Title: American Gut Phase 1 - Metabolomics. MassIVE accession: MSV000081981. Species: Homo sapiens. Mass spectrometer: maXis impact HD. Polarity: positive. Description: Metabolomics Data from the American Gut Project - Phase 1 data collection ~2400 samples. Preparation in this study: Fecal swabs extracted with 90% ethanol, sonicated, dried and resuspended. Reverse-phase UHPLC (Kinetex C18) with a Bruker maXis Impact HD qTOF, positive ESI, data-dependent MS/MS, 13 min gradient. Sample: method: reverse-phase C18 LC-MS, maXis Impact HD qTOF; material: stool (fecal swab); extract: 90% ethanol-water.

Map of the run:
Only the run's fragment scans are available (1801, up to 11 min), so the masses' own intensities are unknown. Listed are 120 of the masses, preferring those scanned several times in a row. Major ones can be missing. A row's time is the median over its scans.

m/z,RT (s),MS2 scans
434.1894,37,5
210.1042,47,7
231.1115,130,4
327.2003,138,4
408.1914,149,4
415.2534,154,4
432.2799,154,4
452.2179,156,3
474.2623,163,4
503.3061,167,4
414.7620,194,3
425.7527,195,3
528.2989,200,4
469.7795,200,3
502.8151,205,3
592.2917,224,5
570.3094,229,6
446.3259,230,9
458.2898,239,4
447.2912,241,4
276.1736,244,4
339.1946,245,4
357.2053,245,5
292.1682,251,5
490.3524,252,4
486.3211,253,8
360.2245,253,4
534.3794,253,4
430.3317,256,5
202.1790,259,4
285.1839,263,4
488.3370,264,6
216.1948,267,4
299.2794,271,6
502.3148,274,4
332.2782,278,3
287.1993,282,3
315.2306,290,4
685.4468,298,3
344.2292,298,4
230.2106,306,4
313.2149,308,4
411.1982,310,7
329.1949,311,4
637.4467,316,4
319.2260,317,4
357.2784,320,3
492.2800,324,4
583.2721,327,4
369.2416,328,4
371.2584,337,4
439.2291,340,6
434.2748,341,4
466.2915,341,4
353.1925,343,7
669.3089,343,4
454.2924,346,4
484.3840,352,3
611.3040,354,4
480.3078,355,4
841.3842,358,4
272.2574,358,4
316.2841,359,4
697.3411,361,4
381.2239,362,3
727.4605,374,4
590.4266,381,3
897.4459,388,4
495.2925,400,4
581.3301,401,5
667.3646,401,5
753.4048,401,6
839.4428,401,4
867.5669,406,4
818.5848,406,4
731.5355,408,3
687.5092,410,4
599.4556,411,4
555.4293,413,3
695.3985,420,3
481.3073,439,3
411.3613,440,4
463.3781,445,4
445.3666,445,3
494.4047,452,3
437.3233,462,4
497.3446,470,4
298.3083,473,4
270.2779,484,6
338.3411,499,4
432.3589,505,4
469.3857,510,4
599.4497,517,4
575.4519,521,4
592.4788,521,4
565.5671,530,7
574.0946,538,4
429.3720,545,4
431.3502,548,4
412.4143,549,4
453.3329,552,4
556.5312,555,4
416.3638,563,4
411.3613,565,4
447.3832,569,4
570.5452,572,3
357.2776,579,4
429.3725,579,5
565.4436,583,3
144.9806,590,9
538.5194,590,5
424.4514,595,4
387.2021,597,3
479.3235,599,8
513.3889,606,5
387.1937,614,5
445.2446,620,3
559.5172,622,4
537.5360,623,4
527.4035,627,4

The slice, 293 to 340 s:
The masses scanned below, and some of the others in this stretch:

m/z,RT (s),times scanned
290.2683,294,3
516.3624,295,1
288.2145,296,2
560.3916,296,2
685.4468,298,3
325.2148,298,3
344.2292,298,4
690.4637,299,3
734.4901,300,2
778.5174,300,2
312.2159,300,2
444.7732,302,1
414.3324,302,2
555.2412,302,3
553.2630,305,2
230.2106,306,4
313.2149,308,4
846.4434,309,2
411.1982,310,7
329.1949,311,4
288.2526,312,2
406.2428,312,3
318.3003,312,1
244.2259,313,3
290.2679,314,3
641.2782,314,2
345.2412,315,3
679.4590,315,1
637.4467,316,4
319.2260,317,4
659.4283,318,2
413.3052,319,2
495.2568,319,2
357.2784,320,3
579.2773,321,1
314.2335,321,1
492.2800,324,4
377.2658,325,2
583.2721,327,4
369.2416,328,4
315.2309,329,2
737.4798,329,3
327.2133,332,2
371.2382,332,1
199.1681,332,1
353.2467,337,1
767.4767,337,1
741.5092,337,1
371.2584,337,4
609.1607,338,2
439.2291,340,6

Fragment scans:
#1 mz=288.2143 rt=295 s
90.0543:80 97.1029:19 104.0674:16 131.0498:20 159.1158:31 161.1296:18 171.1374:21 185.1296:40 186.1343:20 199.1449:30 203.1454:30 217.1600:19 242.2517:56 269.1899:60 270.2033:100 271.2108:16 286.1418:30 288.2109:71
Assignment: Losses from the precursor: H2O to 270.2033. Low-mass fragments fit 90.0543 C3H8NO2+.

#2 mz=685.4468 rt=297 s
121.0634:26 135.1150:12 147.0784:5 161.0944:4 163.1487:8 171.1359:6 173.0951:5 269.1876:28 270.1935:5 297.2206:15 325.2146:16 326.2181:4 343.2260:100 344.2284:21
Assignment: Composition C44H61O6+; not identified further. Likely class: Steroids and steroid derivatives.
Assigned peaks: m/z 121.0634 C8H9O+; m/z 135.1150 C10H15+; m/z 147.0784 C10H11O+; m/z 161.0944 C11H13O+; m/z 171.1359 C10H19O2+; m/z 173.0951 C12H13O+; m/z 269.1876 C19H25O+; m/z 297.2206 C21H29O+; m/z 325.2146 C22H29O2+; m/z 343.2260 C22H31O3+

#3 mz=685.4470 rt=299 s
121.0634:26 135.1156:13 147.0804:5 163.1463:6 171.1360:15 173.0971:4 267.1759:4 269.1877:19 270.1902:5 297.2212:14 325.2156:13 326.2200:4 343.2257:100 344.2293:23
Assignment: Composition C44H61O6+; not identified further. Likely class: Steroids and steroid derivatives.
Assigned peaks: m/z 121.0634 C8H9O+; m/z 135.1156 C10H15+; m/z 147.0804 C10H11O+; m/z 163.1463 C12H19+; m/z 171.1360 C10H19O2+; m/z 269.1877 C19H25O+; m/z 297.2212 C21H29O+; m/z 325.2156 C22H29O2+; m/z 343.2257 C22H31O3+

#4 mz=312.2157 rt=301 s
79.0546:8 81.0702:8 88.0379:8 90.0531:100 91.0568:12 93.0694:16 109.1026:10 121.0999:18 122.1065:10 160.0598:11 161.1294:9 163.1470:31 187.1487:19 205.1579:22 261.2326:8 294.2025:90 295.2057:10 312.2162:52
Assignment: C17H30NO4+; most likely C17H29NO4 as [M+H]+. No structure assigned. Likely class: Carboxylic acids and derivatives.
Assigned peaks: m/z 79.0546 C6H7+; m/z 81.0702 C6H9+; m/z 88.0379 C3H6NO2+; m/z 90.0531 C3H8NO2+; m/z 93.0694 C7H9+; m/z 121.0999 C9H13+; m/z 160.0598 C6H10NO4+; m/z 163.1470 C12H19+; m/z 205.1579 C14H21O+; m/z 294.2025 C17H28NO3+; m/z 312.2162 C17H30NO4+ precursor

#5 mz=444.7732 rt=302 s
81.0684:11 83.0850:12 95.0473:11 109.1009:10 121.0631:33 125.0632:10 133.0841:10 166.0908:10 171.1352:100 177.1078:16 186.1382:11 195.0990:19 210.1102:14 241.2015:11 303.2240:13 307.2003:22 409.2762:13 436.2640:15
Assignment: Low-mass fragments fit 109.1009 C8H13+, 83.0850 C6H11+.

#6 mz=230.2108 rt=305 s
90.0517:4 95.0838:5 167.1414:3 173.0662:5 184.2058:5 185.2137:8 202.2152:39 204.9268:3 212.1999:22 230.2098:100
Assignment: C13H28NO2+; most likely C13H27NO2 as [M+H]+. No structure assigned.
Assigned peaks: m/z 95.0838 C7H11+; m/z 167.1414 C11H19O+; m/z 184.2058 C12H26N+; m/z 202.2152 C12H28NO+; m/z 212.1999 C13H26NO+; m/z 230.2098 C13H28NO2+ precursor

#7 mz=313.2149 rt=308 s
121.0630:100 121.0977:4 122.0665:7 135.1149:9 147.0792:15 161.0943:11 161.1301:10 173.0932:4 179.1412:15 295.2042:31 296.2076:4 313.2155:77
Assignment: C21H29O2+; most likely C21H28O2 as [M+H]+. No structure assigned.
Chance of each structure for C21H28O2 [M+H]+: Delta(1)-progesterone, CC(=O)C1CCC2C3CCC4=CC(=O)C=CC4(C)C3CCC12C: 48%; CCCC12CCC3C(CCC4=CC(=O)C=CC43C)C1CCC2=O: 5%; 18-hydroxypregna-1,4,20-trien-3-one, C=CC1CCC2C3CCC4=CC(=O)C=CC4(C)C3CCC12CO: 5%; other: 42%
Assigned peaks: m/z 121.0630 C8H9O+; m/z 135.1149 C10H15+; m/z 147.0792 C10H11O+; m/z 161.0943 C11H13O+; m/z 161.1301 C12H17+; m/z 179.1412 C12H19O+; m/z 295.2042 C21H27O+; m/z 313.2155 C21H29O2+ precursor

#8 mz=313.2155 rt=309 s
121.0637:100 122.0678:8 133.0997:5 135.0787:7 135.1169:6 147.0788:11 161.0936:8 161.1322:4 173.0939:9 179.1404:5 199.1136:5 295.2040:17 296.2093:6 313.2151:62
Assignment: C21H29O2+; most likely C21H28O2 as [M+H]+. No structure assigned.
Chance of each structure for C21H28O2 [M+H]+: Delta(1)-progesterone, CC(=O)C1CCC2C3CCC4=CC(=O)C=CC4(C)C3CCC12C: 48%; CCCC12CCC3C(CCC4=CC(=O)C=CC43C)C1CCC2=O: 5%; 18-hydroxypregna-1,4,20-trien-3-one, C=CC1CCC2C3CCC4=CC(=O)C=CC4(C)C3CCC12CO: 5%; other: 42%
Assigned peaks: m/z 121.0637 C8H9O+; m/z 133.0997 C10H13+; m/z 135.0787 C9H11O+; m/z 135.1169 C10H15+; m/z 147.0788 C10H11O+; m/z 161.0936 C11H13O+; m/z 161.1322 C12H17+; m/z 173.0939 C12H13O+; m/z 179.1404 C12H19O+; m/z 295.2040 C21H27O+; m/z 313.2151 C21H29O2+ precursor

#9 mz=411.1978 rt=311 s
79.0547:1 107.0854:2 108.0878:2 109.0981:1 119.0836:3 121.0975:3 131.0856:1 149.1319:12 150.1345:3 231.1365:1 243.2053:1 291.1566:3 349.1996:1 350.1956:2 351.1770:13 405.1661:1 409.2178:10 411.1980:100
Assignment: C19H32NaO8+; most likely C19H32O8 as [M+Na]+. No structure assigned. Likely class: Carboxylic acids and derivatives.
Assigned peaks: m/z 79.0547 C6H7+; m/z 107.0854 C8H11+; m/z 119.0836 C9H11+; m/z 131.0856 C10H11+; m/z 149.1319 C11H17+; m/z 411.1980 C19H32NaO8+ precursor

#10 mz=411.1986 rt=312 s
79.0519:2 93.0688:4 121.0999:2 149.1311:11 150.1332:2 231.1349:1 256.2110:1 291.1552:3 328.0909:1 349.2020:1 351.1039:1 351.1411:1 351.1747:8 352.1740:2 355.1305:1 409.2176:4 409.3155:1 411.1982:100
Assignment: C19H32NaO8+; most likely C19H32O8 as [M+Na]+. No structure assigned. Likely class: Carboxylic acids and derivatives.
Assigned peaks: m/z 93.0688 C7H9+; m/z 121.0999 C9H13+; m/z 149.1311 C11H17+; m/z 231.1349 C13H20NaO2+; m/z 351.1411 C16H24NaO7+; m/z 351.1747 C17H28NaO6+; m/z 411.1982 C19H32NaO8+ precursor

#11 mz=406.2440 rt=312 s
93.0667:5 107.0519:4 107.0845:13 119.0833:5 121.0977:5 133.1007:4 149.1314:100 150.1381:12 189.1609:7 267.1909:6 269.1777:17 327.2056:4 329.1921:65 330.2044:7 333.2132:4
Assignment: Appears at about the same time as scan 9, and together they fit one molecule, C19H32O8, as [M+Na]+ there and [M+NH4]+ here. So this ion is probably C19H36NO8+.
Assigned peaks: m/z 107.0845 C8H11+; m/z 133.1007 C10H13+; m/z 149.1314 C11H17+; m/z 189.1609 C14H21+; m/z 329.1921 C17H29O6+

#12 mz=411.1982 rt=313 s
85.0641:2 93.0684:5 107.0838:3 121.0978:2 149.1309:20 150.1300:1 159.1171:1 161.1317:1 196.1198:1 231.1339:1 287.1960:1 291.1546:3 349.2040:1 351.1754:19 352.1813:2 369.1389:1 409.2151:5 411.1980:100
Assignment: C19H32NaO8+; most likely C19H32O8 as [M+Na]+. No structure assigned. Likely class: Carboxylic acids and derivatives.
Assigned peaks: m/z 85.0641 C5H9O+; m/z 93.0684 C7H9+; m/z 107.0838 C8H11+; m/z 149.1309 C11H17+; m/z 161.1317 C12H17+; m/z 231.1339 C13H20NaO2+; m/z 287.1960 C17H28NaO2+; m/z 351.1754 C17H28NaO6+; m/z 411.1980 C19H32NaO8+ precursor

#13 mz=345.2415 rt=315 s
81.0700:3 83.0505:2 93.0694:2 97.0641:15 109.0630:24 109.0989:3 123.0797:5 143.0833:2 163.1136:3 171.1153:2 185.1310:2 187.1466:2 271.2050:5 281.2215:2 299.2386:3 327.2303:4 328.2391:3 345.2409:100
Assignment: Composition C22H33O3+; not identified further. Likely class: Steroids and steroid derivatives.
Assigned peaks: m/z 81.0700 C6H9+; m/z 93.0694 C7H9+; m/z 97.0641 C6H9O+; m/z 109.0630 C7H9O+; m/z 123.0797 C8H11O+; m/z 143.0833 C11H11+; m/z 171.1153 C13H15+; m/z 185.1310 C14H17+; m/z 187.1466 C14H19+; m/z 271.2050 C19H27O+; m/z 327.2303 C22H31O2+; m/z 345.2409 C22H33O3+ precursor

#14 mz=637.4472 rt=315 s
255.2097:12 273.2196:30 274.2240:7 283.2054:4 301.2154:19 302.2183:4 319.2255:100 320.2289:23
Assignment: Composition C40H61O6+; not identified further.
Assigned peaks: m/z 255.2097 C19H27+; m/z 273.2196 C19H29O+; m/z 283.2054 C20H27O+; m/z 301.2154 C20H29O2+; m/z 319.2255 C20H31O3+

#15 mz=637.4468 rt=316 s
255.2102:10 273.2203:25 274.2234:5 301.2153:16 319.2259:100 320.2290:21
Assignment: Composition C40H61O6+; not identified further.
Assigned peaks: m/z 255.2102 C19H27+; m/z 273.2203 C19H29O+; m/z 301.2153 C20H29O2+; m/z 319.2259 C20H31O3+

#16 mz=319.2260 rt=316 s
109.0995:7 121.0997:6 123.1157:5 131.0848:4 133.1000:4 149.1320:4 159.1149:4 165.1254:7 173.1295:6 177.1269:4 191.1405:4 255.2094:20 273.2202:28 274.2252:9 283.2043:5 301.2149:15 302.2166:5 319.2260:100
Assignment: Tentative: Steviol (C20H30O3, [M+H]+), C=C1CC23CCC4C(C)(C(=O)O)CCCC4(C)C2CCC1(O)C3, or a close isomer.
Assigned peaks: m/z 109.0995 C8H13+; m/z 121.0997 C9H13+; m/z 123.1157 C9H15+; m/z 131.0848 C10H11+; m/z 133.1000 C10H13+; m/z 149.1320 C11H17+; m/z 159.1149 C12H15+; m/z 165.1254 C11H17O+; m/z 177.1269 C12H17O+; m/z 191.1405 C13H19O+; m/z 255.2094 C19H27+; m/z 273.2202 C19H29O+; m/z 283.2043 C20H27O+; m/z 301.2149 C20H29O2+; m/z 319.2260 C20H31O3+ precursor

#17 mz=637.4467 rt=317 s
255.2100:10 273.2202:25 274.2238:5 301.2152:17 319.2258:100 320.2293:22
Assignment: Comes out with scan 16, and the two masses fit one molecule, C20H30O3, as [M+H]+ there and [2M+H]+ here. The ion is then C40H61O6+.
Assigned peaks: m/z 255.2100 C19H27+; m/z 273.2202 C19H29O+; m/z 301.2152 C20H29O2+; m/z 319.2258 C20H31O3+

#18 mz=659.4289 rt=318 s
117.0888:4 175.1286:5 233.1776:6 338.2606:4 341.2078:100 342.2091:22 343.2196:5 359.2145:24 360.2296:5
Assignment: Appears at about the same time as scan 16, and together they fit one molecule, C20H30O3, as [M+H]+ there and [2M+Na]+ here. That would make the ion C40H60NaO6+.
Assigned peaks: m/z 117.0888 C6H13O2+; m/z 343.2196 C20H32NaO3+; m/z 359.2145 C20H32NaO4+

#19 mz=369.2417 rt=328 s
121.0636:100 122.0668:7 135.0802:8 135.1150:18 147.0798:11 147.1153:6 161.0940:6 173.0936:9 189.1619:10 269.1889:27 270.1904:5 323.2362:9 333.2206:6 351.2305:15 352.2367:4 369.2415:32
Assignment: Composition C24H33O3+; not identified further. Likely class: Steroids and steroid derivatives.
Assigned peaks: m/z 121.0636 C8H9O+; m/z 135.0802 C9H11O+; m/z 135.1150 C10H15+; m/z 147.0798 C10H11O+; m/z 147.1153 C11H15+; m/z 161.0940 C11H13O+; m/z 173.0936 C12H13O+; m/z 189.1619 C14H21+; m/z 269.1889 C19H25O+; m/z 323.2362 C23H31O+; m/z 333.2206 C24H29O+; m/z 351.2305 C24H31O2+; m/z 369.2415 C24H33O3+ precursor

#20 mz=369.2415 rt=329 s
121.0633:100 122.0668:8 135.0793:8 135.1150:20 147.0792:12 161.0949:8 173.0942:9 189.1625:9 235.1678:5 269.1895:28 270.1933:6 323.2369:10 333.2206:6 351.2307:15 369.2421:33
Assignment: Composition C24H33O3+; not identified further. Likely class: Steroids and steroid derivatives.
Assigned peaks: m/z 121.0633 C8H9O+; m/z 135.0793 C9H11O+; m/z 135.1150 C10H15+; m/z 147.0792 C10H11O+; m/z 161.0949 C11H13O+; m/z 173.0942 C12H13O+; m/z 189.1625 C14H21+; m/z 235.1678 C15H23O2+; m/z 269.1895 C19H25O+; m/z 323.2369 C23H31O+; m/z 333.2206 C24H29O+; m/z 351.2307 C24H31O2+; m/z 369.2421 C24H33O3+ precursor

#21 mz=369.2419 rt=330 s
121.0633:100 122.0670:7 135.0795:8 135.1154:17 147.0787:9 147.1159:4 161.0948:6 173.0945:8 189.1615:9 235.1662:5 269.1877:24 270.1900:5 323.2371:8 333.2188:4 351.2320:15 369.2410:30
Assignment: Composition C24H33O3+; not identified further. Likely class: Steroids and steroid derivatives.
Assigned peaks: m/z 121.0633 C8H9O+; m/z 135.0795 C9H11O+; m/z 135.1154 C10H15+; m/z 147.0787 C10H11O+; m/z 147.1159 C11H15+; m/z 161.0948 C11H13O+; m/z 173.0945 C12H13O+; m/z 189.1615 C14H21+; m/z 235.1662 C15H23O2+; m/z 269.1877 C19H25O+; m/z 333.2188 C24H29O+; m/z 369.2410 C24H33O3+ precursor

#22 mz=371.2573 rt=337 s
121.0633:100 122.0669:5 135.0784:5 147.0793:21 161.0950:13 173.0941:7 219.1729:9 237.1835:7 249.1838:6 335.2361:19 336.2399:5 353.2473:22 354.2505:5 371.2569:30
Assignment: Composition C24H35O3+; not identified further. Likely class: Steroids and steroid derivatives.
Assigned peaks: m/z 121.0633 C8H9O+; m/z 135.0784 C9H11O+; m/z 147.0793 C10H11O+; m/z 161.0950 C11H13O+; m/z 173.0941 C12H13O+; m/z 219.1729 C15H23O+; m/z 237.1835 C15H25O2+; m/z 249.1838 C16H25O2+; m/z 335.2361 C24H31O+; m/z 353.2473 C24H33O2+; m/z 371.2569 C24H35O3+ precursor

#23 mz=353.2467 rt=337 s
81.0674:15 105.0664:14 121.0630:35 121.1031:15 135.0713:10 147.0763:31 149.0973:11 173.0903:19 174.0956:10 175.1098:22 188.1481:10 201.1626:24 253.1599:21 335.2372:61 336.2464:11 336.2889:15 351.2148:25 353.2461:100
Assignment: Tentative composition C24H33O2+.

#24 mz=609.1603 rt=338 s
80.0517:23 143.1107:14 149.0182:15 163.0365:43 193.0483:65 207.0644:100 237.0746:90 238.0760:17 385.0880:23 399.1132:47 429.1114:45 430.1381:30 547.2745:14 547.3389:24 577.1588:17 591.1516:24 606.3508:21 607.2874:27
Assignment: C31H29O13+; most likely C31H28O13 as [M+H]+. No structure assigned. A better scan would help confirm this.
Assigned peaks: m/z 163.0365 C9H7O3+; m/z 193.0483 C10H9O4+; m/z 207.0644 C11H11O4+; m/z 237.0746 C12H13O5+; m/z 385.0880 C20H17O8+

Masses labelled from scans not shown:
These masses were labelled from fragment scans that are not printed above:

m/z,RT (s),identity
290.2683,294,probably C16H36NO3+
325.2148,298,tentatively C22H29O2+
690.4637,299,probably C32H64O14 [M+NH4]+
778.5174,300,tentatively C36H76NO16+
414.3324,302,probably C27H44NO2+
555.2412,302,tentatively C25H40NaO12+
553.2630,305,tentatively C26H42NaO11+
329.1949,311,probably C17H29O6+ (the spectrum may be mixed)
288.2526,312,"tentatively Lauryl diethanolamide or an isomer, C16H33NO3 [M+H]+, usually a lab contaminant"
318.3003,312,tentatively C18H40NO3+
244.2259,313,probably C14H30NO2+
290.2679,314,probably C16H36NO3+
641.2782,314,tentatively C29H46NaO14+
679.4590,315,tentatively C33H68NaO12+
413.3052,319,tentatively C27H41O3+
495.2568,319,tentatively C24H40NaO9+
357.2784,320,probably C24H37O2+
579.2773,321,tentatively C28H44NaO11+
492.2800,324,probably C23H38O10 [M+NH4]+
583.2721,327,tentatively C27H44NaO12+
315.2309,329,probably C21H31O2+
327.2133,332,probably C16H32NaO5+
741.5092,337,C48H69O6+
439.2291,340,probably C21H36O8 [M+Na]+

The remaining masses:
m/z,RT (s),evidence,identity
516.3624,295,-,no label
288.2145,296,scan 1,no label
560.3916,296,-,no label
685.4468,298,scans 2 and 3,C44H61O6+
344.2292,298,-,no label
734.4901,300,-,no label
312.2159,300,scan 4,probably C17H29NO4 [M+H]+
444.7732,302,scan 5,no label
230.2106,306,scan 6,probably C13H27NO2 [M+H]+
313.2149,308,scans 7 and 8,probably C21H28O2 [M+H]+
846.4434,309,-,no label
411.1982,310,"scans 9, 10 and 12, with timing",probably [M+Na]+ of the molecule that gives 406.2428 (C19H32O8)
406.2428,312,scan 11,probably C19H32O8 [M+NH4]+
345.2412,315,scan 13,C22H33O3+
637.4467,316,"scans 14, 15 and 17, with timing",probably [2M+H]+ of the molecule that gives 319.2260 (tentatively Steviol or an isomer)
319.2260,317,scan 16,"tentatively Steviol or an isomer, C20H30O3 [M+H]+"
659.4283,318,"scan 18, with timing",probably [2M+Na]+ of the molecule that gives 319.2260 (tentatively Steviol or an isomer)
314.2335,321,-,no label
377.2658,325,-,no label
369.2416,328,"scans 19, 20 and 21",C24H33O3+
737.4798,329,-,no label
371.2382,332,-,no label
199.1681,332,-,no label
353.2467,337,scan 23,tentatively C24H33O2+
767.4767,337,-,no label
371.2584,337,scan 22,C24H35O3+
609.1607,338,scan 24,probably C31H28O13 [M+H]+

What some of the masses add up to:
- At 312 s, 2 masses probably come from one molecule, C19H32O8: 406.2428 [M+NH4]+ and 411.1982 [M+Na]+.
- At 317 s, 3 masses probably come from one molecule, tentatively Steviol or an isomer (C20H30O3): 319.2260 [M+H]+, 637.4467 [2M+H]+ and 659.4283 [2M+Na]+.